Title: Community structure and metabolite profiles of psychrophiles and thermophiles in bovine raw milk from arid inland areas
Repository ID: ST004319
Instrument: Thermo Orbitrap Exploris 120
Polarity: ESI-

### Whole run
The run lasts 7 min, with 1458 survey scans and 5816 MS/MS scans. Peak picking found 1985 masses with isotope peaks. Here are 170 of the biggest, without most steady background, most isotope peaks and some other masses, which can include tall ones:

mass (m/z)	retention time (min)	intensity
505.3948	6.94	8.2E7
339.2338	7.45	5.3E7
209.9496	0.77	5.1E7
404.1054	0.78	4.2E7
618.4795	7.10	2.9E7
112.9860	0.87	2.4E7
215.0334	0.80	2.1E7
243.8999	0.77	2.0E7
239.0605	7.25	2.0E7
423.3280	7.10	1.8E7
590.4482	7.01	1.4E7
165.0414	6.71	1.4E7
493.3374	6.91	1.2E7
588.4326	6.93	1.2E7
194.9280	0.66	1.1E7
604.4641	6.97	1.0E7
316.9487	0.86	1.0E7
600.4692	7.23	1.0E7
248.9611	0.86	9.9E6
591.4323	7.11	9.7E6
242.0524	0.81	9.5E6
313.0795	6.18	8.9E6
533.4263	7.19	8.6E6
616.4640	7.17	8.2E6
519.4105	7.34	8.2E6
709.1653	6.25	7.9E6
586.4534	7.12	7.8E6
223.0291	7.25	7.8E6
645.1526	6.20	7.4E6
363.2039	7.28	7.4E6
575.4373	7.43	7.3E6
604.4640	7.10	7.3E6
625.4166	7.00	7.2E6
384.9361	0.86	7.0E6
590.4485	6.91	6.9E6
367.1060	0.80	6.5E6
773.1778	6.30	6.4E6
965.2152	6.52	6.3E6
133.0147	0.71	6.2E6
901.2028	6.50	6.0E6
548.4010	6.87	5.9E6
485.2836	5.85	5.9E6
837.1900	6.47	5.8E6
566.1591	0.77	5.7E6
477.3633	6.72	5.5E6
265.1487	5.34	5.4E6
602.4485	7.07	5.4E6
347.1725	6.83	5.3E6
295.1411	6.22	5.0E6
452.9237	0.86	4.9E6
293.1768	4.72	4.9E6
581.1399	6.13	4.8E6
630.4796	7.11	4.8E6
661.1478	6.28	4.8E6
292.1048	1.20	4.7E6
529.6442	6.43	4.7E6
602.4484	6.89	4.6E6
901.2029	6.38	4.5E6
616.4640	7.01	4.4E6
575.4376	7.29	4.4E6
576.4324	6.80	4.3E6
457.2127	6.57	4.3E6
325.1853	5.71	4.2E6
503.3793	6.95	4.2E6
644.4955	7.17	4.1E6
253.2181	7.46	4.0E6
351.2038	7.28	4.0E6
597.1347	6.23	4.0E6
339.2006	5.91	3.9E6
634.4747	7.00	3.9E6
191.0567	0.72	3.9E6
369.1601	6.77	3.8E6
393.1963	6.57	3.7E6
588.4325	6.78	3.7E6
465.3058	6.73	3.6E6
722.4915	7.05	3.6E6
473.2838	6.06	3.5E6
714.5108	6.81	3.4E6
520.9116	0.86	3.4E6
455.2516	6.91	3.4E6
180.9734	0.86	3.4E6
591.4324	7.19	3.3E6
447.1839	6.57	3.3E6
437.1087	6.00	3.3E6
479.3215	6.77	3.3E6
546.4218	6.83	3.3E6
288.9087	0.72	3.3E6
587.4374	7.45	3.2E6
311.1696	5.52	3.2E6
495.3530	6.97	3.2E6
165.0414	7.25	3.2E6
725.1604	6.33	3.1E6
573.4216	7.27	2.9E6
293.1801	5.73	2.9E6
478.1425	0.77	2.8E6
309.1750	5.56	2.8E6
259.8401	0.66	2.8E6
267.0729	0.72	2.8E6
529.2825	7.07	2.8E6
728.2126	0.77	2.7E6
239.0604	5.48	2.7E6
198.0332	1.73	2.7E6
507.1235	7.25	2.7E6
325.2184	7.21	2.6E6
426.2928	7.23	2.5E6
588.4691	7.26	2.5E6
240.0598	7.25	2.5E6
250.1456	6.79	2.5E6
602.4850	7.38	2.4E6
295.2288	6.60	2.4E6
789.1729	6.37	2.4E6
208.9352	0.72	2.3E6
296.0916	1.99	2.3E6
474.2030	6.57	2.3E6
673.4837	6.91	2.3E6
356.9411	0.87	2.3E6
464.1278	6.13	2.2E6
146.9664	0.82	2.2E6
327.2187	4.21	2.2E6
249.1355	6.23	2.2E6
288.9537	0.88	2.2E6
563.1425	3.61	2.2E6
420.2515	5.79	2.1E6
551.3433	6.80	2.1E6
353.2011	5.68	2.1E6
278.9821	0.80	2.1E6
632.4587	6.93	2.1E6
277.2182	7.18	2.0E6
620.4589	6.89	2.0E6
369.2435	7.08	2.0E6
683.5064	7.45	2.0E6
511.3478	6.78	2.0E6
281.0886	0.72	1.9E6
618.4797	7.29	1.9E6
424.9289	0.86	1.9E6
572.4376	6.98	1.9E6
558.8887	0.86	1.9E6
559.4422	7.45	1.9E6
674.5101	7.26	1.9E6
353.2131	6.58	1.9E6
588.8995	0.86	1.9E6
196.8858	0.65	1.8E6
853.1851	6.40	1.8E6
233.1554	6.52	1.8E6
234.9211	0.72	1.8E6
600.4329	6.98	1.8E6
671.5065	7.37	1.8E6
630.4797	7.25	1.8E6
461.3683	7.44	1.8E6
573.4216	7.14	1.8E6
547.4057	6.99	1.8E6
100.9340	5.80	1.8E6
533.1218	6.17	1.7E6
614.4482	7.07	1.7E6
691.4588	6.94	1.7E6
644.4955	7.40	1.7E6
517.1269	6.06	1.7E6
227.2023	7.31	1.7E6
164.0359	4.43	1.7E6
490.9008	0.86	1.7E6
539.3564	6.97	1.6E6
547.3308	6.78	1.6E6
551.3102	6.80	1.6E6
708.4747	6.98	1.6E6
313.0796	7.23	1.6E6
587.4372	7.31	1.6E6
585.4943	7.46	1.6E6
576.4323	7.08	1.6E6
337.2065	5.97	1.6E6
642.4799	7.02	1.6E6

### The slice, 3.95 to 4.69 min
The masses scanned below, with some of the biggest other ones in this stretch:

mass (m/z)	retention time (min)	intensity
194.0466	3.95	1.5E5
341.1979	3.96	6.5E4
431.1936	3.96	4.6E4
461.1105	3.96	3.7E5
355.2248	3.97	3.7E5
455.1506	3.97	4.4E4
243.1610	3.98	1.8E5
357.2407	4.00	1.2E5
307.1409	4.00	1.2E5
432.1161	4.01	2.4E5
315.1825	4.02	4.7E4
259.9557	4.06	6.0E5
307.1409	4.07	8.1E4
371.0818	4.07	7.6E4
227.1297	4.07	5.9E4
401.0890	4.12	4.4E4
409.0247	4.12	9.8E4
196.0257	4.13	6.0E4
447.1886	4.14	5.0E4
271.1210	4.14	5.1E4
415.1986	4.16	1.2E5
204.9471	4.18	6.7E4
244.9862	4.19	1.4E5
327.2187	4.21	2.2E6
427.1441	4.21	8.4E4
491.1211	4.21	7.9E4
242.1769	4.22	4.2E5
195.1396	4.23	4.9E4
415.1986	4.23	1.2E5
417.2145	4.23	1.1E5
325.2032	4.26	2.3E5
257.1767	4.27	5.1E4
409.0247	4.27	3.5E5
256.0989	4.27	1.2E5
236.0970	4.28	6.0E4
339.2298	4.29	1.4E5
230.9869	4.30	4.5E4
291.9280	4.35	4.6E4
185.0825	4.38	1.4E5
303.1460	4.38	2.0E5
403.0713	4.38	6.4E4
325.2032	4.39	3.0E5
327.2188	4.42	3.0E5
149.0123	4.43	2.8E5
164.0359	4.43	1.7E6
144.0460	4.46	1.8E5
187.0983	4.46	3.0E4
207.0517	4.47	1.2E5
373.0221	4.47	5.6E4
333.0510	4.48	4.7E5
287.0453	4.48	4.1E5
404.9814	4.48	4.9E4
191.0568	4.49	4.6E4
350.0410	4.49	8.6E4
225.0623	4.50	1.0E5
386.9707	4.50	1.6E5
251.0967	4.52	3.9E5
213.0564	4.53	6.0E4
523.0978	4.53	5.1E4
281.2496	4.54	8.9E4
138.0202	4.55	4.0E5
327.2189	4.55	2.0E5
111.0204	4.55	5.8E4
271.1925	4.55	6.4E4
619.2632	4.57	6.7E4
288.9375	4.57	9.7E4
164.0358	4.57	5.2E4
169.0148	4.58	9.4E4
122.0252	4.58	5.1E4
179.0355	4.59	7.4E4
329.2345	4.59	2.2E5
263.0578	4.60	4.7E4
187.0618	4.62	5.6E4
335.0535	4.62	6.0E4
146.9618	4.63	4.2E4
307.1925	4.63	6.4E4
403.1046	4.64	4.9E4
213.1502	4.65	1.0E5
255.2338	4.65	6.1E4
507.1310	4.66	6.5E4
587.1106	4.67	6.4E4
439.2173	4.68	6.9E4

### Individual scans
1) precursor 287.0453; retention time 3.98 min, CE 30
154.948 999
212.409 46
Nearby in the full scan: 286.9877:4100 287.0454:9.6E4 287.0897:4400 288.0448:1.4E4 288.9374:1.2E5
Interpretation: Reads as inorganic or metal-containing ion. This scan alone may not settle the call. Estimated probability 0.78.

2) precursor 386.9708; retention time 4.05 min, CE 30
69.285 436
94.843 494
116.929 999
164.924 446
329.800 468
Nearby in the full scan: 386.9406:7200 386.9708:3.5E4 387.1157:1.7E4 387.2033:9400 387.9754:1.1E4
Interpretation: Reads as inorganic or metal-containing ion. This scan alone may not settle the call. Estimated probability 0.78.

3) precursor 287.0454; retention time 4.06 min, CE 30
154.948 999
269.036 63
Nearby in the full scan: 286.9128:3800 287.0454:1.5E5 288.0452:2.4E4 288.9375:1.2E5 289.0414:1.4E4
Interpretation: Reads as inorganic or metal-containing ion. Estimated probability 0.80.

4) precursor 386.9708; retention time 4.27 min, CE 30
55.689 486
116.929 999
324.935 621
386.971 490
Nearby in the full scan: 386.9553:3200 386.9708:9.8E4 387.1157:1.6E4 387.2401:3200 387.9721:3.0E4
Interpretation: Reads as inorganic or metal-containing ion. This scan alone may not settle the call. Estimated probability 0.78.

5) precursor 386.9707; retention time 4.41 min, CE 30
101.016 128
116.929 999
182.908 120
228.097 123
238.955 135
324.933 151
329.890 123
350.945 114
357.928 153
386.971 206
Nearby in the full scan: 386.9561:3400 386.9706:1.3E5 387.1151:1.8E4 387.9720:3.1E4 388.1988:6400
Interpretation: Reads as inorganic or metal-containing ion. This scan alone may not settle the call. Estimated probability 0.78.

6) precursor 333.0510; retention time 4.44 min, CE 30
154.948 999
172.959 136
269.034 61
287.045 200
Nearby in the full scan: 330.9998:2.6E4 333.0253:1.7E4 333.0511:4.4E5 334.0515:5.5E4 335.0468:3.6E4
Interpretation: Reads as inorganic or metal-containing ion. Estimated probability 0.80.

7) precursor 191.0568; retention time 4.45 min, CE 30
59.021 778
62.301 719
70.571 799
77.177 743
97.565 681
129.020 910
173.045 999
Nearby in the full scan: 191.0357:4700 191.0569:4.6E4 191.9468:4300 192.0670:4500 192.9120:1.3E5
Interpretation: Ion formula C7H11O6-; adduct and structure open. Much of the strong signal is not assigned to this ion.

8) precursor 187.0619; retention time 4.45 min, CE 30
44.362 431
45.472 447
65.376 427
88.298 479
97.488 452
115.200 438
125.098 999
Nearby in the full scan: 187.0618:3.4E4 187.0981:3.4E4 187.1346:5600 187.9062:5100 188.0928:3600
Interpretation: Best ion formula, uncertain: C8H11O5-. This scan alone may not settle the call. Much of the strong signal is not assigned to this ion. The spectrum may be mixed.

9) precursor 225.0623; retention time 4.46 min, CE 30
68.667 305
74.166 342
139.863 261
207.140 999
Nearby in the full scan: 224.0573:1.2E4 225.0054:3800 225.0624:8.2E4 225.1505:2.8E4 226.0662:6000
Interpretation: Ion formula C7H13O8-; adduct and structure open. This scan alone may not settle the call. Much of the strong signal is not assigned to this ion.

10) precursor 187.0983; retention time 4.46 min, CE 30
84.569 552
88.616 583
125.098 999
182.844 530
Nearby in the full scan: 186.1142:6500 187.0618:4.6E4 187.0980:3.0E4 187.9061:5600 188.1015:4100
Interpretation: Ion formula C9H15O4-; adduct and structure open. This scan alone may not settle the call. Much of the strong signal is not assigned to this ion. The spectrum may be mixed.

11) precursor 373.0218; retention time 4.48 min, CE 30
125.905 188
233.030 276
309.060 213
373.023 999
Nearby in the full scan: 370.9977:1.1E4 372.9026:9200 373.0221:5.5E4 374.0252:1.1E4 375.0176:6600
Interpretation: Best ion formula, uncertain: C18H13O5S2-. Estimated probability 0.83.
Annotated peaks: 373.023 C18H13O5S2- (precursor); 309.060 C18H13O3S- (loss of O2S); 233.030 C12H9O3S-

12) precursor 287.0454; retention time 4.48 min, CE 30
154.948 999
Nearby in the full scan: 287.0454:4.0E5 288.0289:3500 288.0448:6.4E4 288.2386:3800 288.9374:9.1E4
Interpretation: Reads as inorganic or metal-containing ion. Estimated probability 0.80.

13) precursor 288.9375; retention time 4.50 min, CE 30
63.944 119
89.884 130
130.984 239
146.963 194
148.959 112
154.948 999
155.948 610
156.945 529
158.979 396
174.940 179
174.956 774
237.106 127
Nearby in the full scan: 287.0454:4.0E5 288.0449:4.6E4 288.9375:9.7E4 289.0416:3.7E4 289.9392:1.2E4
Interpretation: Reads as inorganic or metal-containing ion. Estimated probability 0.80.

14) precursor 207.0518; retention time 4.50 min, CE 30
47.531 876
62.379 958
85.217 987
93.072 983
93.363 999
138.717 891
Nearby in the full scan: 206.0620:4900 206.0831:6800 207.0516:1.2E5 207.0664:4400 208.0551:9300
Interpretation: Ion formula C7H11O7-; adduct and structure open. This scan alone may not settle the call. Much of the strong signal is not assigned to this ion.

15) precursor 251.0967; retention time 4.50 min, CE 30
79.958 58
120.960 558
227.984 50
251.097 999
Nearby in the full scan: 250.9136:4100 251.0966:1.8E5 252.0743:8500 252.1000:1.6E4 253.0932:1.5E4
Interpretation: Tentatively 2-octoxy-2-oxoethanesulfonic acid, CCCCCCCCOC(=O)CS(=O)(=O)O (C10H20O5S, [M-H]-). Estimated probability 0.50. Likely class: Organic sulfonic acids and derivatives.
Annotated peaks: 251.097 C10H19O5S- (precursor); 120.960 C2HO4S-
Possible structures for C10H20O5S [M-H]- (probability): 2-octoxy-2-oxoethanesulfonic acid, CCCCCCCCOC(=O)CS(=O)(=O)O (0.50); 2-(6-methylheptoxy)-2-oxoethanesulfonic acid, CC(C)CCCCCOC(=O)CS(=O)(=O)O (0.15); 2-(3-ethyl-4-methylpentoxy)-2-oxoethanesulfonic acid, CCC(CCOC(=O)CS(=O)(=O)O)C(C)C (0.05); other (0.30)

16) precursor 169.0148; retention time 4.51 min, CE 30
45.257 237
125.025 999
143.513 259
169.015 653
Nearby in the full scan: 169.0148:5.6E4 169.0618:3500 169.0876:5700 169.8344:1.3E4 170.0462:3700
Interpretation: Ion C7H5O5-, likely [M-H]- of C7H6O5; structure open. This scan alone may not settle the call. Estimated probability 0.87.
Annotated peaks: 169.015 C7H5O5- (precursor); 125.025 C6H5O3- (loss of CO2)

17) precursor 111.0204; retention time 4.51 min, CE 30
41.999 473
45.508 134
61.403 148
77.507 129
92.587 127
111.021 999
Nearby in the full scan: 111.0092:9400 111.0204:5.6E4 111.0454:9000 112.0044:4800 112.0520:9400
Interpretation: Ion formula C4H3N2O2-; adduct and structure open. This scan alone may not settle the call.

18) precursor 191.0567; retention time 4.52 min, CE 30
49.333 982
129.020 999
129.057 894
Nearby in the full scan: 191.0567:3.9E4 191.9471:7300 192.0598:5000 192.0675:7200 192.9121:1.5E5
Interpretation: Ion formula C7H11O6-; adduct and structure open. Another ion of the same compound would help confirm this. Estimated probability 0.98.
Annotated peaks: 129.057 C6H9O3- (loss of CH2O3); 129.020 C5H5O4- (loss of C2H6O2)

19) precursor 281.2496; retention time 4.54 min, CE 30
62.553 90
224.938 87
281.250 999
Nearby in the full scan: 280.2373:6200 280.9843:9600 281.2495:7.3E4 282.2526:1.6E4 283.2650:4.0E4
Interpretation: Best ion formula, uncertain: C18H33O2-. This scan alone may not settle the call.

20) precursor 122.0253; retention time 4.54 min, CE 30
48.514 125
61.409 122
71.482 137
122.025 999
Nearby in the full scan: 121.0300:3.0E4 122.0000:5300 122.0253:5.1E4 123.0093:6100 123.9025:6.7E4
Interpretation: Ion formula C6H4NO2-; adduct and structure open. This scan alone may not settle the call.

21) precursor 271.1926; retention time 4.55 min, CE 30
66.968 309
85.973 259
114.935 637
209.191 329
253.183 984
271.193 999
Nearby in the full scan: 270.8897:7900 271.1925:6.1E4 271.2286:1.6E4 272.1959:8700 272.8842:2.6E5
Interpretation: Ion C15H27O4-, likely [M-H]- of C15H28O4; structure open. Estimated probability 0.72.
Annotated peaks: 271.193 C15H27O4- (precursor); 253.183 C15H25O3- (loss of H2O); 209.191 C14H25O- (loss of CH2O3)
Possible structures for C15H28O4 [M-H]- (probability): Pentadecanedioic acid, O=C(O)CCCCCCCCCCCCCC(=O)O (0.48); other (0.52)

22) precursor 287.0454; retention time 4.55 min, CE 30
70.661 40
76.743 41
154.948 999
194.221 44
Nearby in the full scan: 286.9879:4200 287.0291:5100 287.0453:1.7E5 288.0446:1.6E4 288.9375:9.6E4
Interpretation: Reads as inorganic or metal-containing ion. This scan alone may not settle the call. Estimated probability 0.78.

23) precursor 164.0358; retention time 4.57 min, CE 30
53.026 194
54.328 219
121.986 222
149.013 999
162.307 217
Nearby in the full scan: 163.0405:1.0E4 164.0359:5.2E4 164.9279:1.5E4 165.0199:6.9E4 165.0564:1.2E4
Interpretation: Ion C8H6NO3-, likely [M-H]- of C8H7NO3; structure open. Estimated probability 0.90.
Possible structures for C8H7NO3 [M-H]- (probability): Coixol, COc1ccc2nc(O)oc2c1 (0.42); 5-methoxy-3H-1,3-benzoxazol-2-one, COc1ccc2oc(=O)[nH]c2c1 (0.05); other (0.53)

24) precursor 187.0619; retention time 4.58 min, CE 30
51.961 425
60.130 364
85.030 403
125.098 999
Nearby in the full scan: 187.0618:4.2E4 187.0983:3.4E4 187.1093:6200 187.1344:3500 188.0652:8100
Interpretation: Best ion formula, uncertain: C8H11O5-. Much of the strong signal is not assigned to this ion. The spectrum may be mixed.

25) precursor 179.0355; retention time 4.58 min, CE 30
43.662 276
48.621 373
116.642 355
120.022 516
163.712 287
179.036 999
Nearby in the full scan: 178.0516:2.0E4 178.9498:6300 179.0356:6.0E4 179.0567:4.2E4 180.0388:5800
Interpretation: Ion formula C9H7O4-; adduct and structure open. This scan alone may not settle the call.

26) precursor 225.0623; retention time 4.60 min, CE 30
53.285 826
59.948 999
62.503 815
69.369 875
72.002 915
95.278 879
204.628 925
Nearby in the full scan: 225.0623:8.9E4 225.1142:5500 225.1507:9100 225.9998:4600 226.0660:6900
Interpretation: Ion formula C7H13O8-; adduct and structure open. This scan alone may not settle the call. Much of the strong signal is not assigned to this ion.

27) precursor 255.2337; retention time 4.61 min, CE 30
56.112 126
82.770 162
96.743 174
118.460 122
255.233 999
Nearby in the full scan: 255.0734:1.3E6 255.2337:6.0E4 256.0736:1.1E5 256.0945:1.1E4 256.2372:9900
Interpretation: Ion formula C16H31O2-; adduct and structure open. This scan alone may not settle the call. The spectrum may be mixed.

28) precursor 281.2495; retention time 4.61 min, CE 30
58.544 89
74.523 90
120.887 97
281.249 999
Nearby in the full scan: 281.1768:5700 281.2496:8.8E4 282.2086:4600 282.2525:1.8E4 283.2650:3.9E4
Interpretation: Ion formula C18H33O2-; adduct and structure open. This scan alone may not settle the call.

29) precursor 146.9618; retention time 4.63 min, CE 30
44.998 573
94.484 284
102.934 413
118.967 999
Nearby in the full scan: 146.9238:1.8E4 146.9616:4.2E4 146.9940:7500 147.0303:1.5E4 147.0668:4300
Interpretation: Reads as inorganic or metal-containing ion. This scan alone may not settle the call. Estimated probability 0.76. The spectrum may be mixed.

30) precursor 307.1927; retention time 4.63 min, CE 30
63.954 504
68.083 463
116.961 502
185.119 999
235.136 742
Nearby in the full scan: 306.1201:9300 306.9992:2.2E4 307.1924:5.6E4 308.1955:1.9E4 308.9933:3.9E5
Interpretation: Best ion formula, uncertain: C18H27O4-.

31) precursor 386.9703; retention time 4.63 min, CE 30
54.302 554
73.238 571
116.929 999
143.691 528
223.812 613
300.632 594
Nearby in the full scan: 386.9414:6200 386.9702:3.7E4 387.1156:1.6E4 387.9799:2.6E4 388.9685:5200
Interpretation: Reads as inorganic or metal-containing ion. This scan alone may not settle the call. Estimated probability 0.78.

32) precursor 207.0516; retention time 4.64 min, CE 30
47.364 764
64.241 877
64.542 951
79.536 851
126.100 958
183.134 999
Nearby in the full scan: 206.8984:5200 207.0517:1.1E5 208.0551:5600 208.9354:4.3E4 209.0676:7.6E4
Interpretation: Ion formula C7H11O7-; adduct and structure open. This scan alone may not settle the call. Much of the strong signal is not assigned to this ion.

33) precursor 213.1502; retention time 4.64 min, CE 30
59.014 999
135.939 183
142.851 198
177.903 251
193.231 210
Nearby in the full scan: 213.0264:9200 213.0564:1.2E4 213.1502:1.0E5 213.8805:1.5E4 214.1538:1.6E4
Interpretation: Ion formula C12H21O3-; adduct and structure open. Estimated probability 0.91.
Annotated peaks: 59.014 C2H3O2-

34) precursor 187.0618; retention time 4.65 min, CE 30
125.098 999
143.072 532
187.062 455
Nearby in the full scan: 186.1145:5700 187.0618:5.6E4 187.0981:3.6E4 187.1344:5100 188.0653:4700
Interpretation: Ion C8H11O5-, likely [M-H]- of C8H12O5; structure open.

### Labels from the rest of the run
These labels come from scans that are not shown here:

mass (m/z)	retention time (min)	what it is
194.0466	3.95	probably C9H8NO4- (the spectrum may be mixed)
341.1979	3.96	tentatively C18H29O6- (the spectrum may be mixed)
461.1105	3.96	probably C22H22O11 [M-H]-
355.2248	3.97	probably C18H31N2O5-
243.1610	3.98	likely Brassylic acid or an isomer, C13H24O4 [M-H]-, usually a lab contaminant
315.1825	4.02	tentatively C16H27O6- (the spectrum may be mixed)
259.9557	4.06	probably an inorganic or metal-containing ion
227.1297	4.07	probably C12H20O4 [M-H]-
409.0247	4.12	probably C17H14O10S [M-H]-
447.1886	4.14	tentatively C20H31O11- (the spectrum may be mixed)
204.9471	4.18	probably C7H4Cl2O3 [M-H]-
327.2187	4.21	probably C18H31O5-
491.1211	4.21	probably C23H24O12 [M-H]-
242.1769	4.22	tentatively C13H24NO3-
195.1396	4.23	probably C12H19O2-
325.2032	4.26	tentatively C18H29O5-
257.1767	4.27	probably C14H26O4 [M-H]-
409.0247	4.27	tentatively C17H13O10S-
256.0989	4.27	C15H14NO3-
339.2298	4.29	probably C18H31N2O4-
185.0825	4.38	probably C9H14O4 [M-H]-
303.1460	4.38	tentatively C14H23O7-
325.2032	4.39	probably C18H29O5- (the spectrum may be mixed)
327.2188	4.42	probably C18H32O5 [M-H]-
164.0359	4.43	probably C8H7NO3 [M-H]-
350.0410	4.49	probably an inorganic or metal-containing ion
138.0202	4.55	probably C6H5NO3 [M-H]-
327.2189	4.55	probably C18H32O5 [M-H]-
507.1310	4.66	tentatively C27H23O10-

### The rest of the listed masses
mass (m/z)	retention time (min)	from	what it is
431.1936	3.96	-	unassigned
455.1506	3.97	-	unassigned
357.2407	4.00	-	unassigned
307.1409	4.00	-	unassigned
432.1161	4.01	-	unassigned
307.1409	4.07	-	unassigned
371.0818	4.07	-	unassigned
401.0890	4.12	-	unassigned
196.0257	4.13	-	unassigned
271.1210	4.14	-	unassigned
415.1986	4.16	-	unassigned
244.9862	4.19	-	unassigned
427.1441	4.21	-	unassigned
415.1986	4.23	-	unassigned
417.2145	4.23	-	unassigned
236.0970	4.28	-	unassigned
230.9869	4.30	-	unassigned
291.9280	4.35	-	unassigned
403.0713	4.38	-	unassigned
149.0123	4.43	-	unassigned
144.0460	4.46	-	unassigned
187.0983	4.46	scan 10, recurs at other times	probably C9H15O4- (the spectrum may be mixed) (perhaps background, or a peak's tail)
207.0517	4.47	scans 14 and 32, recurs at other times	probably C7H11O7- (the spectrum may be mixed) (perhaps background, or a peak's tail)
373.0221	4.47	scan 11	tentatively C18H13O5S2-
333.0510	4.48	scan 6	probably an inorganic or metal-containing ion
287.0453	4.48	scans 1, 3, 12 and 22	probably an inorganic or metal-containing ion
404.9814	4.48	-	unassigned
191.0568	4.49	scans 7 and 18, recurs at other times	probably C7H11O6- (the spectrum may be mixed) (perhaps background, or a peak's tail)
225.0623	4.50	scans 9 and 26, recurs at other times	probably C7H13O8- (the spectrum may be mixed) (perhaps background, or a peak's tail)
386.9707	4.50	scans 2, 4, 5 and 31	probably an inorganic or metal-containing ion
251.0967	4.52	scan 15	tentatively 2-octoxy-2-oxoethanesulfonic acid, C10H20O5S [M-H]-, usually a lab contaminant
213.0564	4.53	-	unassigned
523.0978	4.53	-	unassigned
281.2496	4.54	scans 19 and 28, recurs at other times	tentatively C18H33O2- (perhaps background, or a peak's tail)
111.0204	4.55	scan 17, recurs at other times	probably C4H3N2O2- (perhaps background, or a peak's tail)
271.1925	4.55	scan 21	probably C15H28O4 [M-H]-
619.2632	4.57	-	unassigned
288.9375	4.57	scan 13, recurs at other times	probably an inorganic or metal-containing ion (perhaps background, or a peak's tail)
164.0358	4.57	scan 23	probably C8H7NO3 [M-H]-
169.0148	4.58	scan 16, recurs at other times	probably C7H6O5 [M-H]- (perhaps background, or a peak's tail)
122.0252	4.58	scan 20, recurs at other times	probably C6H4NO2- (perhaps background, or a peak's tail)
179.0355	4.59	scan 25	probably C9H7O4-
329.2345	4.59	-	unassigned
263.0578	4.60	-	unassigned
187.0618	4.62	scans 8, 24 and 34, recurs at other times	probably C8H12O5 [M-H]- (perhaps background, or a peak's tail)
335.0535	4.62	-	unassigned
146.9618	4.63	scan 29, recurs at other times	probably an inorganic or metal-containing ion (perhaps background, or a peak's tail)
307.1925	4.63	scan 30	tentatively C18H27O4-
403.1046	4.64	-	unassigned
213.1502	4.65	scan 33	C12H21O3-
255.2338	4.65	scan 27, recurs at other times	probably C16H31O2- (the spectrum may be mixed) (perhaps background, or a peak's tail)
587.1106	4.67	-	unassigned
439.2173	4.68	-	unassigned